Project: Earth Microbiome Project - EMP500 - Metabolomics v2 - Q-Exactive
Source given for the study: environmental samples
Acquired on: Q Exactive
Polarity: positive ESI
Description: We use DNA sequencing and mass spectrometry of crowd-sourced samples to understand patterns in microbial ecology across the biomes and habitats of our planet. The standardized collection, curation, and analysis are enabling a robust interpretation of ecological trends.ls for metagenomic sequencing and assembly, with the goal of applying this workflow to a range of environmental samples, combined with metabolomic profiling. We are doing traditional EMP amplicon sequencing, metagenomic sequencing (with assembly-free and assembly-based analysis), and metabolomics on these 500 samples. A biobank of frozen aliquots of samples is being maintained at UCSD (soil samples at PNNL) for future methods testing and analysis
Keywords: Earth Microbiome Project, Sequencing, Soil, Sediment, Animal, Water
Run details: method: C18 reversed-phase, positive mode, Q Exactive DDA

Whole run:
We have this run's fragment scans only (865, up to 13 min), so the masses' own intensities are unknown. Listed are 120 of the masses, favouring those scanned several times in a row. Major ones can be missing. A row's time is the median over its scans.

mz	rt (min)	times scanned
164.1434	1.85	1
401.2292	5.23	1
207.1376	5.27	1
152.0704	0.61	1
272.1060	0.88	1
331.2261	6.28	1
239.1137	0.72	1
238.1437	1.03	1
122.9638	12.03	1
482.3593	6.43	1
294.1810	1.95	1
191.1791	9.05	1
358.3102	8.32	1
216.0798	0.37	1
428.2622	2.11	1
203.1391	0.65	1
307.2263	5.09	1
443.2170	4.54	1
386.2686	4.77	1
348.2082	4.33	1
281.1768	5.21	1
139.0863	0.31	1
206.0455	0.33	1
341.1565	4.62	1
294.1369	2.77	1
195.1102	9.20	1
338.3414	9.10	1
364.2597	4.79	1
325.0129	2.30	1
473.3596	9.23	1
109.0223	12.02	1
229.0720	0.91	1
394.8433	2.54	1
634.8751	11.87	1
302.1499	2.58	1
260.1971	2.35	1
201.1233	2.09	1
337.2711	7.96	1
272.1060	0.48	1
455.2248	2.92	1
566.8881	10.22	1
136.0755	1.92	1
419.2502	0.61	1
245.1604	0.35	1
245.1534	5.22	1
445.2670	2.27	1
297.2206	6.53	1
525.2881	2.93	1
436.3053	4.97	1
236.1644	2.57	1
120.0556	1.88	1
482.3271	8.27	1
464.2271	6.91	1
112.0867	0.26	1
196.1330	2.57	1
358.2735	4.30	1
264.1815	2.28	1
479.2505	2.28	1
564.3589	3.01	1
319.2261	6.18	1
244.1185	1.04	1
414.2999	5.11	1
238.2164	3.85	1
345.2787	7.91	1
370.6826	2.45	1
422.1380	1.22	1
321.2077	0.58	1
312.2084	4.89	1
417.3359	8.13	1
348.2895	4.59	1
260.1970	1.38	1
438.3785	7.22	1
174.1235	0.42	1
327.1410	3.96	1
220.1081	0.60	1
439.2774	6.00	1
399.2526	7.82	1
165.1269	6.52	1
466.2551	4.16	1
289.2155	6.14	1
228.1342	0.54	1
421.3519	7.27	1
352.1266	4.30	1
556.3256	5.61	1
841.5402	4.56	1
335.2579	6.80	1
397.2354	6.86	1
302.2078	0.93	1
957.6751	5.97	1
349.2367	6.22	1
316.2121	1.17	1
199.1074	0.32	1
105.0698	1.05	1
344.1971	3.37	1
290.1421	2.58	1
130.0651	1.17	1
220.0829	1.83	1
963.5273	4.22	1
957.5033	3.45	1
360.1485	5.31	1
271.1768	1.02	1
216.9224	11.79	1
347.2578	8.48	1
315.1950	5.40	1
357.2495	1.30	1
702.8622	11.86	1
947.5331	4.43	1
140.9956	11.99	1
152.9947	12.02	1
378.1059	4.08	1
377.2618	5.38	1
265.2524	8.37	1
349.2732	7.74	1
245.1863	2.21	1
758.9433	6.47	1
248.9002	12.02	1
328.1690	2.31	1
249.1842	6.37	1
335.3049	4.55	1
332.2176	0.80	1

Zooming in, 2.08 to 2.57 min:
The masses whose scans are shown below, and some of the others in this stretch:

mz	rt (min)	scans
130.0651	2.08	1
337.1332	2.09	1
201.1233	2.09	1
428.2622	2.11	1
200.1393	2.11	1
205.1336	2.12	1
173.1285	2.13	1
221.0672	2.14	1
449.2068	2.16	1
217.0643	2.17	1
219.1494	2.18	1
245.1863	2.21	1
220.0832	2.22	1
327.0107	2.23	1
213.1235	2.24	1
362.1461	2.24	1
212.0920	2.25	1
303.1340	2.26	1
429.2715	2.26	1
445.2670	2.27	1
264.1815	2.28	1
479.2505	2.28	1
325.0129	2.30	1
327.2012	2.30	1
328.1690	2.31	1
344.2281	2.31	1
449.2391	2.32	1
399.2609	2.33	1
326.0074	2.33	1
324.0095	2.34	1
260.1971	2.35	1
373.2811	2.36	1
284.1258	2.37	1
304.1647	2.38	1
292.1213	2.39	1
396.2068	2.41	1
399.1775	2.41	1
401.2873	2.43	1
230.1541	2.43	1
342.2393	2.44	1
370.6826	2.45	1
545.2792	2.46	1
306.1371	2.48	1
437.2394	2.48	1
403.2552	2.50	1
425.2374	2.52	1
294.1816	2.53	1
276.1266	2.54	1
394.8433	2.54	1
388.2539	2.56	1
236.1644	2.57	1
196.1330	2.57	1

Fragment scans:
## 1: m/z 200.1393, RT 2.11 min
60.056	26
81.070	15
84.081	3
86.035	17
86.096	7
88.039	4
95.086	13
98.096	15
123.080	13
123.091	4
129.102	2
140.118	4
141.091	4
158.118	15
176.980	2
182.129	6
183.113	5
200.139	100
Likely formula C9H17N3O2 ([M+H]+, ion C9H18N3O2+).
Peak assignments:
- 200.139 = C9H18N3O2+ (precursor)
- 183.113 = C9H15N2O2+
- 182.129 = C9H16N3O+
- 158.118 = C8H16NO2+
- 141.091 = C8H13O2+
- 140.118 = C7H14N3+
- 129.102 = C6H13N2O+
- 123.091 = C7H11N2+
- 123.080 = C8H11O+
- 98.096 = C6H12N+
- 95.086 = C7H11+
- 86.096 = C5H12N+
- 84.081 = C5H10N+
- 81.070 = C6H9+

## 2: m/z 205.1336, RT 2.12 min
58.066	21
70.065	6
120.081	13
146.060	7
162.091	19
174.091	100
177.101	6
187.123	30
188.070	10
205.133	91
Likely formula C12H16N2O ([M+H]+, ion C12H17N2O+). Class: Indoles and derivatives.
Candidates for C12H16N2O [M+H]+, with the chance of each:
- 44% 5-MeO-NMT, CNCCc1c[nH]c2ccc(OC)cc12
- 56% none of these
Peak assignments:
- 205.133 = C12H17N2O+ (precursor)
- 187.123 = C12H15N2+
- 177.101 = C10H13N2O+
- 174.091 = C11H12NO+
- 162.091 = C10H12NO+
- 146.060 = C9H8NO+
- 120.081 = C8H10N+
- 70.065 = C4H8N+
- 58.066 = C3H8N+

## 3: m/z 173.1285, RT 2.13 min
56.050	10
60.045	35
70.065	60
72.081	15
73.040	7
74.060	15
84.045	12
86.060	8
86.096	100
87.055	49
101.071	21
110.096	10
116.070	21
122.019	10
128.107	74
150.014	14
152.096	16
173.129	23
Ion formula C8H17N2O2+; adduct and structure open. Class: Carboxylic acids and derivatives.
Peak assignments:
- 173.129 = C8H17N2O2+ (precursor)
- 128.107 = C7H14NO+
- 116.070 = C5H10NO2+
- 110.096 = C7H12N+
- 101.071 = C4H9N2O+
- 87.055 = C3H7N2O+
- 86.096 = C5H12N+
- 86.060 = C4H8NO+
- 84.045 = C4H6NO+
- 74.060 = C3H8NO+
- 73.040 = C2H5N2O+
- 72.081 = C4H10N+
- 70.065 = C4H8N+
- 60.045 = C2H6NO+
- 56.050 = C3H6N+

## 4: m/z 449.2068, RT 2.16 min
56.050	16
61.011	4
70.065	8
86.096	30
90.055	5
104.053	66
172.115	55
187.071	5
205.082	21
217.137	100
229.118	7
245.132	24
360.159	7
Likely formula C18H32N4O7S ([M+H]+, ion C18H33N4O7S+). Class: Polypeptides.
Candidates for C18H32N4O7S [M+H]+, with the chance of each:
- 11% CSCCC(N)C(=O)NC(CC(C)C)C(=O)NC(CC(=O)O)C(=O)NC(C)C(=O)O (in silico)
- 89% none of these
Peak assignments:
- 360.159 = C15H26N3O5S+
- 245.132 = C11H21N2O2S+
- 229.118 = C10H17N2O4+
- 217.137 = C10H21N2OS+
- 205.082 = C7H13N2O5+
- 187.071 = C7H11N2O4+
- 172.115 = C9H18NS+
- 104.053 = C4H10NS+
- 90.055 = C3H8NO2+
- 86.096 = C5H12N+
- 70.065 = C4H8N+
- 61.011 = C2H5S+
- 56.050 = C3H6N+

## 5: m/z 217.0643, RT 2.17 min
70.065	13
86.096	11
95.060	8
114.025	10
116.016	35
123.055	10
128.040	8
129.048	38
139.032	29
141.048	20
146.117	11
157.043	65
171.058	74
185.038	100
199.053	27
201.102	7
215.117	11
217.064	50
Likely formula C8H12N2O3S ([M+H]+, ion C8H13N2O3S+).
Candidates for C8H12N2O3S [M+H]+, with the chance of each:
- 18% COCC(Nc1nc(C)cs1)C(=O)O
- 82% none of these
Peak assignments:
- 217.064 = C8H13N2O3S+ (precursor)
- 199.053 = C8H11N2O2S+
- 185.038 = C7H9N2O2S+
- 171.058 = C7H11N2OS+
- 157.043 = C6H9N2OS+
- 141.048 = C6H9N2S+
- 139.032 = C6H7N2S+
- 129.048 = C5H9N2S+
- 123.055 = C6H7N2O+
- 116.016 = C4H6NOS+
- 95.060 = C5H7N2+
- 86.096 = C5H12N+
- 70.065 = C4H8N+

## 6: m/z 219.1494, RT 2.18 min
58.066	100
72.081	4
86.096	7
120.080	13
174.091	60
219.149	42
Likely formula C13H18N2O ([M+H]+, ion C13H19N2O+).
Candidates for C13H18N2O [M+H]+, with the chance of each:
- 26% 5-MeO-DMT, COc1ccc2[nH]cc(CCN(C)C)c2c1
- 74% none of these
Peak assignments:
- 219.149 = C13H19N2O+ (precursor)
- 174.091 = C11H12NO+
- 120.080 = C8H10N+
- 86.096 = C5H12N+
- 72.081 = C4H10N+
- 58.066 = C3H8N+

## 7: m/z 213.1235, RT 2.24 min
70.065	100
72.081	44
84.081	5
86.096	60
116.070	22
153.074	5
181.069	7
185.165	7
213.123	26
Likely formula C10H16N2O3 ([M+H]+, ion C10H17N2O3+). Class: Carboxylic acids and derivatives.
Candidates for C10H16N2O3 [M+H]+, with the chance of each:
- 37% Pro-Pro, O=C(O)C1CCCN1C(=O)C1CCCN1
- 63% none of these
Peak assignments:
- 213.123 = C10H17N2O3+ (precursor)
- 116.070 = C5H10NO2+
- 86.096 = C5H12N+
- 84.081 = C5H10N+
- 72.081 = C4H10N+
- 70.065 = C4H8N+

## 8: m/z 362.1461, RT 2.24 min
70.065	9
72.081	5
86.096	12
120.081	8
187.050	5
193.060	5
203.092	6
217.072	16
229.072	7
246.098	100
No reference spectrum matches. Formula: undetermined. By mass alone: 120.081 C8H10N+, 86.096 C5H12N+, 70.065 C4H8N+.

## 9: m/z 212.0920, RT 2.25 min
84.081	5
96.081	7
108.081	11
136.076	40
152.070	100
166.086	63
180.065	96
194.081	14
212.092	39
Likely formula C10H13NO4 ([M+H]+, ion C10H14NO4+).
Candidates for C10H13NO4 [M+H]+, with the chance of each:
- 9% COC(=O)Cc1c(C(=O)O)c(C)cn1C
- 7% COC(=O)c1c(C)cn(C)c1CC(=O)O (in silico)
- 84% none of these
Peak assignments:
- 212.092 = C10H14NO4+ (precursor)
- 194.081 = C10H12NO3+
- 180.065 = C9H10NO3+
- 166.086 = C9H12NO2+
- 152.070 = C8H10NO2+
- 136.076 = C8H10NO+
- 108.081 = C7H10N+
- 96.081 = C6H10N+
- 84.081 = C5H10N+

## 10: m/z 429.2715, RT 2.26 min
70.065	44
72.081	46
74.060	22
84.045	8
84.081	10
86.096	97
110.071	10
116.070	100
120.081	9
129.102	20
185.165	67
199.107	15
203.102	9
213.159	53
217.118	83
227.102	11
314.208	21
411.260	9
Likely formula C20H36N4O6 ([M+H]+, ion C20H37N4O6+).
Peak assignments:
- 411.260 = C20H35N4O5+
- 227.102 = C10H15N2O4+
- 217.118 = C9H17N2O4+
- 213.159 = C11H21N2O2+
- 203.102 = C8H15N2O4+
- 199.107 = C9H15N2O3+
- 185.165 = C10H21N2O+
- 129.102 = C6H13N2O+
- 120.081 = C8H10N+
- 116.070 = C5H10NO2+
- 110.071 = C5H8N3+
- 86.096 = C5H12N+
- 84.081 = C5H10N+
- 84.045 = C4H6NO+
- 74.060 = C3H8NO+
- 72.081 = C4H10N+
- 70.065 = C4H8N+

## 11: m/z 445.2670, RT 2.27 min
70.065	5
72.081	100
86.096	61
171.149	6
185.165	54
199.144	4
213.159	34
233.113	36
Likely formula C20H36N4O7 ([M+H]+, ion C20H37N4O7+).
Candidates for C20H36N4O7 [M+H]+, with the chance of each:
- 9% CC(C)CC(N)C(=O)NC(C(=O)NC(C(=O)NC(CC(=O)O)C(=O)O)C(C)C)C(C)C (in silico)
- 4% CC(C)CC(NC(=O)C(N)C(C)C)C(=O)NC(C(=O)NC(CC(=O)O)C(=O)O)C(C)C (in silico)
- 87% none of these
Peak assignments:
- 233.113 = C9H17N2O5+
- 213.159 = C11H21N2O2+
- 199.144 = C10H19N2O2+
- 185.165 = C10H21N2O+
- 171.149 = C9H19N2O+
- 86.096 = C5H12N+
- 72.081 = C4H10N+
- 70.065 = C4H8N+

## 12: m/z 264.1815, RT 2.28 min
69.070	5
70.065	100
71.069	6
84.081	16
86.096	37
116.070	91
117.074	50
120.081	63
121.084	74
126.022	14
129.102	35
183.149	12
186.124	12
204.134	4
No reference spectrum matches. Formula: undetermined. By mass alone: 129.102 C6H13N2O+, 116.070 C5H10NO2+, 86.096 C5H12N+, 84.081 C5H10N+, 70.065 C4H8N+, 69.070 C5H9+.

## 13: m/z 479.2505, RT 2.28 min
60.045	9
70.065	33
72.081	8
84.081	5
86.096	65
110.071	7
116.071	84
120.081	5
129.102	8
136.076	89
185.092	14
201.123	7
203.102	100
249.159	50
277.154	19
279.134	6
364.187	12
Likely formula C23H34N4O7 ([M+H]+, ion C23H35N4O7+). This scan alone may not settle the call.
Peak assignments:
- 364.187 = C18H26N3O5+
- 279.134 = C14H19N2O4+
- 277.154 = C15H21N2O3+
- 249.159 = C14H21N2O2+
- 203.102 = C8H15N2O4+
- 201.123 = C9H17N2O3+
- 185.092 = C8H13N2O3+
- 136.076 = C8H10NO+
- 129.102 = C6H13N2O+
- 120.081 = C8H10N+
- 116.071 = C5H10NO2+
- 110.071 = C5H8N3+
- 86.096 = C5H12N+
- 84.081 = C5H10N+
- 72.081 = C4H10N+
- 70.065 = C4H8N+
- 60.045 = C2H6NO+

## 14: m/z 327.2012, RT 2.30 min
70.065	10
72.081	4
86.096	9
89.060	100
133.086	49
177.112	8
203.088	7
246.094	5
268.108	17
heptaethylene glycol, OCCOCCOCCOCCOCCOCCOCCO; C14H30O8, [M+H]+. No standard was run. Class: Organooxygen compounds. This scan alone may not settle the call.
Candidates for C14H30O8 [M+H]+, with the chance of each:
- 92% heptaethylene glycol, OCCOCCOCCOCCOCCOCCOCCO
- 8% none of these
Peak assignments:
- 177.112 = C8H17O4+ (*CCOCCOCCOCCO)
- 133.086 = C6H13O3+ (*CCOCCOCCO)
- 89.060 = C4H9O2+ (*CCOCCO)

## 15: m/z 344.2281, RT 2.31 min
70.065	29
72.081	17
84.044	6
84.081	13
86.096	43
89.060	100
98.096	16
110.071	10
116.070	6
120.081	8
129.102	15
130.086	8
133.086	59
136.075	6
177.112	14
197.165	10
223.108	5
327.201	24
Elutes with scan 14, and together they fit one molecule, C14H30O8, as [M+H]+ there and [M+NH4]+ here. The ion is then C14H34NO8+.
Peak assignments:
- 327.201 = C14H31O8+
- 177.112 = C8H17O4+
- 133.086 = C6H13O3+
- 89.060 = C4H9O2+

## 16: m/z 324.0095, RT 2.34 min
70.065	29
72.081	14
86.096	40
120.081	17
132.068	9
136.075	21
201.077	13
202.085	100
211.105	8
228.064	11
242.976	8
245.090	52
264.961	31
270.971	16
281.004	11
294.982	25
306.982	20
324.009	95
Likely formula C11H10BrN5O2 ([M+H]+, ion C11H11BrN5O2+).
Candidates for C11H10BrN5O2 [M+H]+, with the chance of each:
- 30% 10Z-Hymenialdisine, NC1=NC(=O)C(=C2CCNC(=O)c3[nH]c(Br)cc32)N1
- 14% Nc1nc(O)c(C2=CCNC(=O)c3[nH]cc(Br)c32)[nH]1
- 56% none of these
Peak assignments:
- 324.009 = C11H11BrN5O2+ (precursor)
- 306.982 = C11H8BrN4O2+
- 294.982 = C10H8BrN4O2+
- 281.004 = C10H10BrN4O+
- 270.971 = C7H6BrN5O2+•
- 264.961 = C10H6BrN2O2+
- 245.090 = C11H11N5O2+•
- 242.976 = C8H8BrN2O2+
- 228.064 = C11H8N4O2+•
- 202.085 = C10H10N4O+•
- 201.077 = C10H9N4O+
- 136.075 = C8H10NO+
- 120.081 = C8H10N+
- 70.065 = C4H8N+

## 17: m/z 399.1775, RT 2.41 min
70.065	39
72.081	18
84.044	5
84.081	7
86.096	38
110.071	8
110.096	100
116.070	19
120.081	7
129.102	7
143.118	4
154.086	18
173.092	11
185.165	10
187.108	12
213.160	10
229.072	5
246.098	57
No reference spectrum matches. Ranked ion formulas (unconfirmed): C19H23N6O4+ 0.32. By mass alone: 173.092 C7H13N2O3+, 154.086 C8H12NO2+, 129.102 C6H13N2O+, 120.081 C8H10N+, 116.070 C5H10NO2+, 110.096 C7H12N+, 110.071 C5H8N3+, 86.096 C5H12N+, 84.081 C5H10N+, 72.081 C4H10N+, 70.065 C4H8N+.

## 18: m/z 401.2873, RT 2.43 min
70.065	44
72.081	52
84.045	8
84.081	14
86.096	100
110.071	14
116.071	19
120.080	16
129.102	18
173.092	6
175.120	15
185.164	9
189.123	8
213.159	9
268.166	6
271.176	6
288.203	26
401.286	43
Level 3: C18H36N6O4 | [M+H]+ | leucylisoleucylarginine or isomer | CCC(C)C(NC(=O)C(N)CC(C)C)C(=O)NC(CCCN=C(N)N)C(=O)O The isomer leucylleucylarginine (CC(C)CC(N)C(=O)NC(CC(C)C)C(=O)NC(CCCN=C(N)N)C(=O)O) fits about as well. Class: Organic Polymers > Polypeptides.
Peak assignments:
- 401.286 = C18H37N6O4+ (precursor)
- 288.203 = C12H26N5O3+
- 271.176 = C12H23N4O3+
- 173.092 = C7H13N2O3+
- 129.102 = C6H13N2O+
- 120.080 = C8H10N+
- 116.071 = C5H10NO2+
- 110.071 = C5H8N3+
- 86.096 = C5H12N+
- 84.081 = C5H10N+
- 84.045 = C4H6NO+
- 72.081 = C4H10N+
- 70.065 = C4H8N+

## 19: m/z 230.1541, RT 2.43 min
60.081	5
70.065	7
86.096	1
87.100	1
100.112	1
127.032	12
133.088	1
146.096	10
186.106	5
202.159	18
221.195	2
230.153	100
Tentative composition C15H20NO+.
Peak assignments:
- 230.153 = C15H20NO+ (precursor)
- 202.159 = C14H20N+
- 146.096 = C10H12N+
- 100.112 = C6H14N+
- 86.096 = C5H12N+
- 70.065 = C4H8N+
- 60.081 = C3H10N+

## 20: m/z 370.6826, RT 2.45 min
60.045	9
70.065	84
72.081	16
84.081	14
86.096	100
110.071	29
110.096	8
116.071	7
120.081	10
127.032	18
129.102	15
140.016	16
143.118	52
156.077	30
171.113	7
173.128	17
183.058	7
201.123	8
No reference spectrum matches. Formula: undetermined. By mass alone: 156.077 C6H10N3O2+, 143.118 C7H15N2O+, 129.102 C6H13N2O+, 120.081 C8H10N+, 116.071 C5H10NO2+, 110.096 C7H12N+, 110.071 C5H8N3+, 86.096 C5H12N+, 84.081 C5H10N+, 72.081 C4H10N+, 70.065 C4H8N+, 60.045 C2H6NO+.

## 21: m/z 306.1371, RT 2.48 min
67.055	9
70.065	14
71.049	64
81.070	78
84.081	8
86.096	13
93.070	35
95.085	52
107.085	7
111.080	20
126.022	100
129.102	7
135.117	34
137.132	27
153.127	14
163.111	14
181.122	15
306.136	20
Likely formula C13H23NO5S ([M+H]+, ion C13H24NO5S+).
Peak assignments:
- 306.136 = C13H24NO5S+ (precursor)
- 181.122 = C11H17O2+
- 163.111 = C11H15O+
- 153.127 = C10H17O+
- 137.132 = C10H17+
- 135.117 = C10H15+
- 126.022 = C2H8NO3S+
- 111.080 = C7H11O+
- 107.085 = C8H11+
- 95.085 = C7H11+
- 93.070 = C7H9+
- 86.096 = C5H12N+
- 84.081 = C5H10N+
- 81.070 = C6H9+
- 71.049 = C4H7O+
- 70.065 = C4H8N+
- 67.055 = C5H7+

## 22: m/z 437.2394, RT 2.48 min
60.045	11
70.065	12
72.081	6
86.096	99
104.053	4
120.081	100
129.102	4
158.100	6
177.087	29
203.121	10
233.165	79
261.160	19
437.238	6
Likely formula C21H32N4O6 ([M+H]+, ion C21H33N4O6+). Class: Polypeptides.
Candidates for C21H32N4O6 [M+H]+, with the chance of each:
- 13% CC(C)CC(NC(=O)C(N)Cc1ccccc1)C(=O)NC(C)C(=O)NC(CO)C(=O)O (in silico)
- 4% CCC(C)C(NC(=O)C(N)Cc1ccccc1)C(=O)NC(C)C(=O)NC(CO)C(=O)O (in silico)
- 83% none of these
Peak assignments:
- 437.238 = C21H33N4O6+ (precursor)
- 261.160 = C15H21N2O2+
- 233.165 = C14H21N2O+
- 177.087 = C6H13N2O4+
- 129.102 = C6H13N2O+
- 120.081 = C8H10N+
- 86.096 = C5H12N+
- 72.081 = C4H10N+
- 70.065 = C4H8N+
- 60.045 = C2H6NO+

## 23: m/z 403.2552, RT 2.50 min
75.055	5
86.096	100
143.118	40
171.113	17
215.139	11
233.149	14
Likely formula C18H34N4O6 ([M+H]+, ion C18H35N4O6+). Class: Polypeptides.
Peak assignments:
- 233.149 = C10H21N2O4+
- 215.139 = C10H19N2O3+
- 171.113 = C8H15N2O2+
- 143.118 = C7H15N2O+
- 86.096 = C5H12N+
- 75.055 = C2H7N2O+

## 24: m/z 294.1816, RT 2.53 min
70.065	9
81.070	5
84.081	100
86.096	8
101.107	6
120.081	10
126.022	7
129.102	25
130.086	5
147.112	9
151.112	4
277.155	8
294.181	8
Tentatively Lysylphenylalanine, NCCCCC(N)C(=O)NC(Cc1ccccc1)C(=O)O or a related isomer (C15H23N3O3, [M+H]+). Class: Carboxylic acids and derivatives.
Candidates for C15H23N3O3 [M+H]+, with the chance of each:
- 34% Lysylphenylalanine, NCCCCC(N)C(=O)NC(Cc1ccccc1)C(=O)O
- 6% phenylalanyllysine, NCCCCC(NC(=O)C(N)Cc1ccccc1)C(=O)O
- 60% none of these
Peak assignments:
- 294.181 = C15H24N3O3+ (precursor)
- 277.155 = C15H21N2O3+
- 151.112 = C10H15O+
- 147.112 = C6H15N2O2+
- 130.086 = C6H12NO2+
- 129.102 = C6H13N2O+
- 120.081 = C8H10N+
- 101.107 = C5H13N2+
- 86.096 = C5H12N+
- 84.081 = C5H10N+
- 81.070 = C6H9+
- 70.065 = C4H8N+

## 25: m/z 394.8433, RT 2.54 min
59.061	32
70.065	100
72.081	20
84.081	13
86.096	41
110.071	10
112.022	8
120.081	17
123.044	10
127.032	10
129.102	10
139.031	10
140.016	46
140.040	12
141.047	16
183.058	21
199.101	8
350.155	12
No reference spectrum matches. Formula: undetermined. By mass alone: 129.102 C6H13N2O+, 123.044 C7H7O2+, 120.081 C8H10N+, 110.071 C5H8N3+, 86.096 C5H12N+, 84.081 C5H10N+, 72.081 C4H10N+, 70.065 C4H8N+, 59.061 C2H7N2+.

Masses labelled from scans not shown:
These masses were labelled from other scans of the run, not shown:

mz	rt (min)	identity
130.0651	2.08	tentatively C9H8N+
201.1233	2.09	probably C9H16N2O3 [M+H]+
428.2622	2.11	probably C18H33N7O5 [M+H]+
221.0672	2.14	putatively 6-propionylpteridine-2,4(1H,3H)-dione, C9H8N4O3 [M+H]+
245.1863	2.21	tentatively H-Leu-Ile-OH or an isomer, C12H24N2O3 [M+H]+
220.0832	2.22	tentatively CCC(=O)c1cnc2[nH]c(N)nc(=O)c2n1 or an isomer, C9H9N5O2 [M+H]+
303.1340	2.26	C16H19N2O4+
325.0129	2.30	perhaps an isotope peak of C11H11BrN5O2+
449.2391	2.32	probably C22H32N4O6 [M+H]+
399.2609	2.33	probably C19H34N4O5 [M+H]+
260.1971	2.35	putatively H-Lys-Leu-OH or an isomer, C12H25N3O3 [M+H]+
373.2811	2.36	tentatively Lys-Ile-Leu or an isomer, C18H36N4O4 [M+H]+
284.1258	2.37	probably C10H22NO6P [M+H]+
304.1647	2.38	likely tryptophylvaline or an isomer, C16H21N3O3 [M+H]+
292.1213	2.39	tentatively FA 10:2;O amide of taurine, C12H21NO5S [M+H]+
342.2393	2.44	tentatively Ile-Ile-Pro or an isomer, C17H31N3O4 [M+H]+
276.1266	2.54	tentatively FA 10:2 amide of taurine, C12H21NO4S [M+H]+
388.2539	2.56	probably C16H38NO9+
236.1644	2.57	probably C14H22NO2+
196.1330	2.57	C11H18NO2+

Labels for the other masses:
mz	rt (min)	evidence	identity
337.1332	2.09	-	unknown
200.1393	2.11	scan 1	probably C9H17N3O2 [M+H]+
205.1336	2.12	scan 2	probably C12H16N2O [M+H]+
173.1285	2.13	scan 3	C8H17N2O2+
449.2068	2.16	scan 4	probably C18H32N4O7S [M+H]+
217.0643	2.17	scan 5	probably C8H12N2O3S [M+H]+
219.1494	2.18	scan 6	probably C13H18N2O [M+H]+
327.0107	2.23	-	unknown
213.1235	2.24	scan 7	probably C10H16N2O3 [M+H]+
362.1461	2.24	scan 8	unknown
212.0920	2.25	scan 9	probably C10H13NO4 [M+H]+
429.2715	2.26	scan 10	probably C20H36N4O6 [M+H]+
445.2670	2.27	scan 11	probably C20H36N4O7 [M+H]+
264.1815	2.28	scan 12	unknown
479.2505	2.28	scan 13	probably C23H34N4O7 [M+H]+
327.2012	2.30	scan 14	likely heptaethylene glycol, C14H30O8 [M+H]+, usually a lab contaminant
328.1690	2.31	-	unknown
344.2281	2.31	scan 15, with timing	probably [M+NH4]+ of the molecule that gives 327.2012 (likely heptaethylene glycol), usually a lab contaminant
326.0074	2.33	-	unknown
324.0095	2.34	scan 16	probably C11H10BrN5O2 [M+H]+
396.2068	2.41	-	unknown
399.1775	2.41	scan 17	unknown
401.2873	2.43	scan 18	tentatively leucylisoleucylarginine or an isomer, C18H36N6O4 [M+H]+
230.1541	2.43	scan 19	tentatively C15H20NO+
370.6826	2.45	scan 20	unknown
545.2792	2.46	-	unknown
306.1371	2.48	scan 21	probably C13H23NO5S [M+H]+
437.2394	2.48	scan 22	probably C21H32N4O6 [M+H]+
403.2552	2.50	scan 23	probably C18H34N4O6 [M+H]+
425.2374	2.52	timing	probably [M+Na]+ of the molecule that gives 403.2552 (C18H34N4O6)
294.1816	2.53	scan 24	tentatively Lysylphenylalanine or an isomer, C15H23N3O3 [M+H]+
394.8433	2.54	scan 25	unknown

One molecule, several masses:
- At 2.30 min, 2 masses probably come from one molecule, likely heptaethylene glycol (C14H30O8), usually a lab contaminant: 327.2012 [M+H]+ and 344.2281 [M+NH4]+.
- At 2.50 min, 2 masses probably come from one molecule, C18H34N4O6: 403.2552 [M+H]+ and 425.2374 [M+Na]+.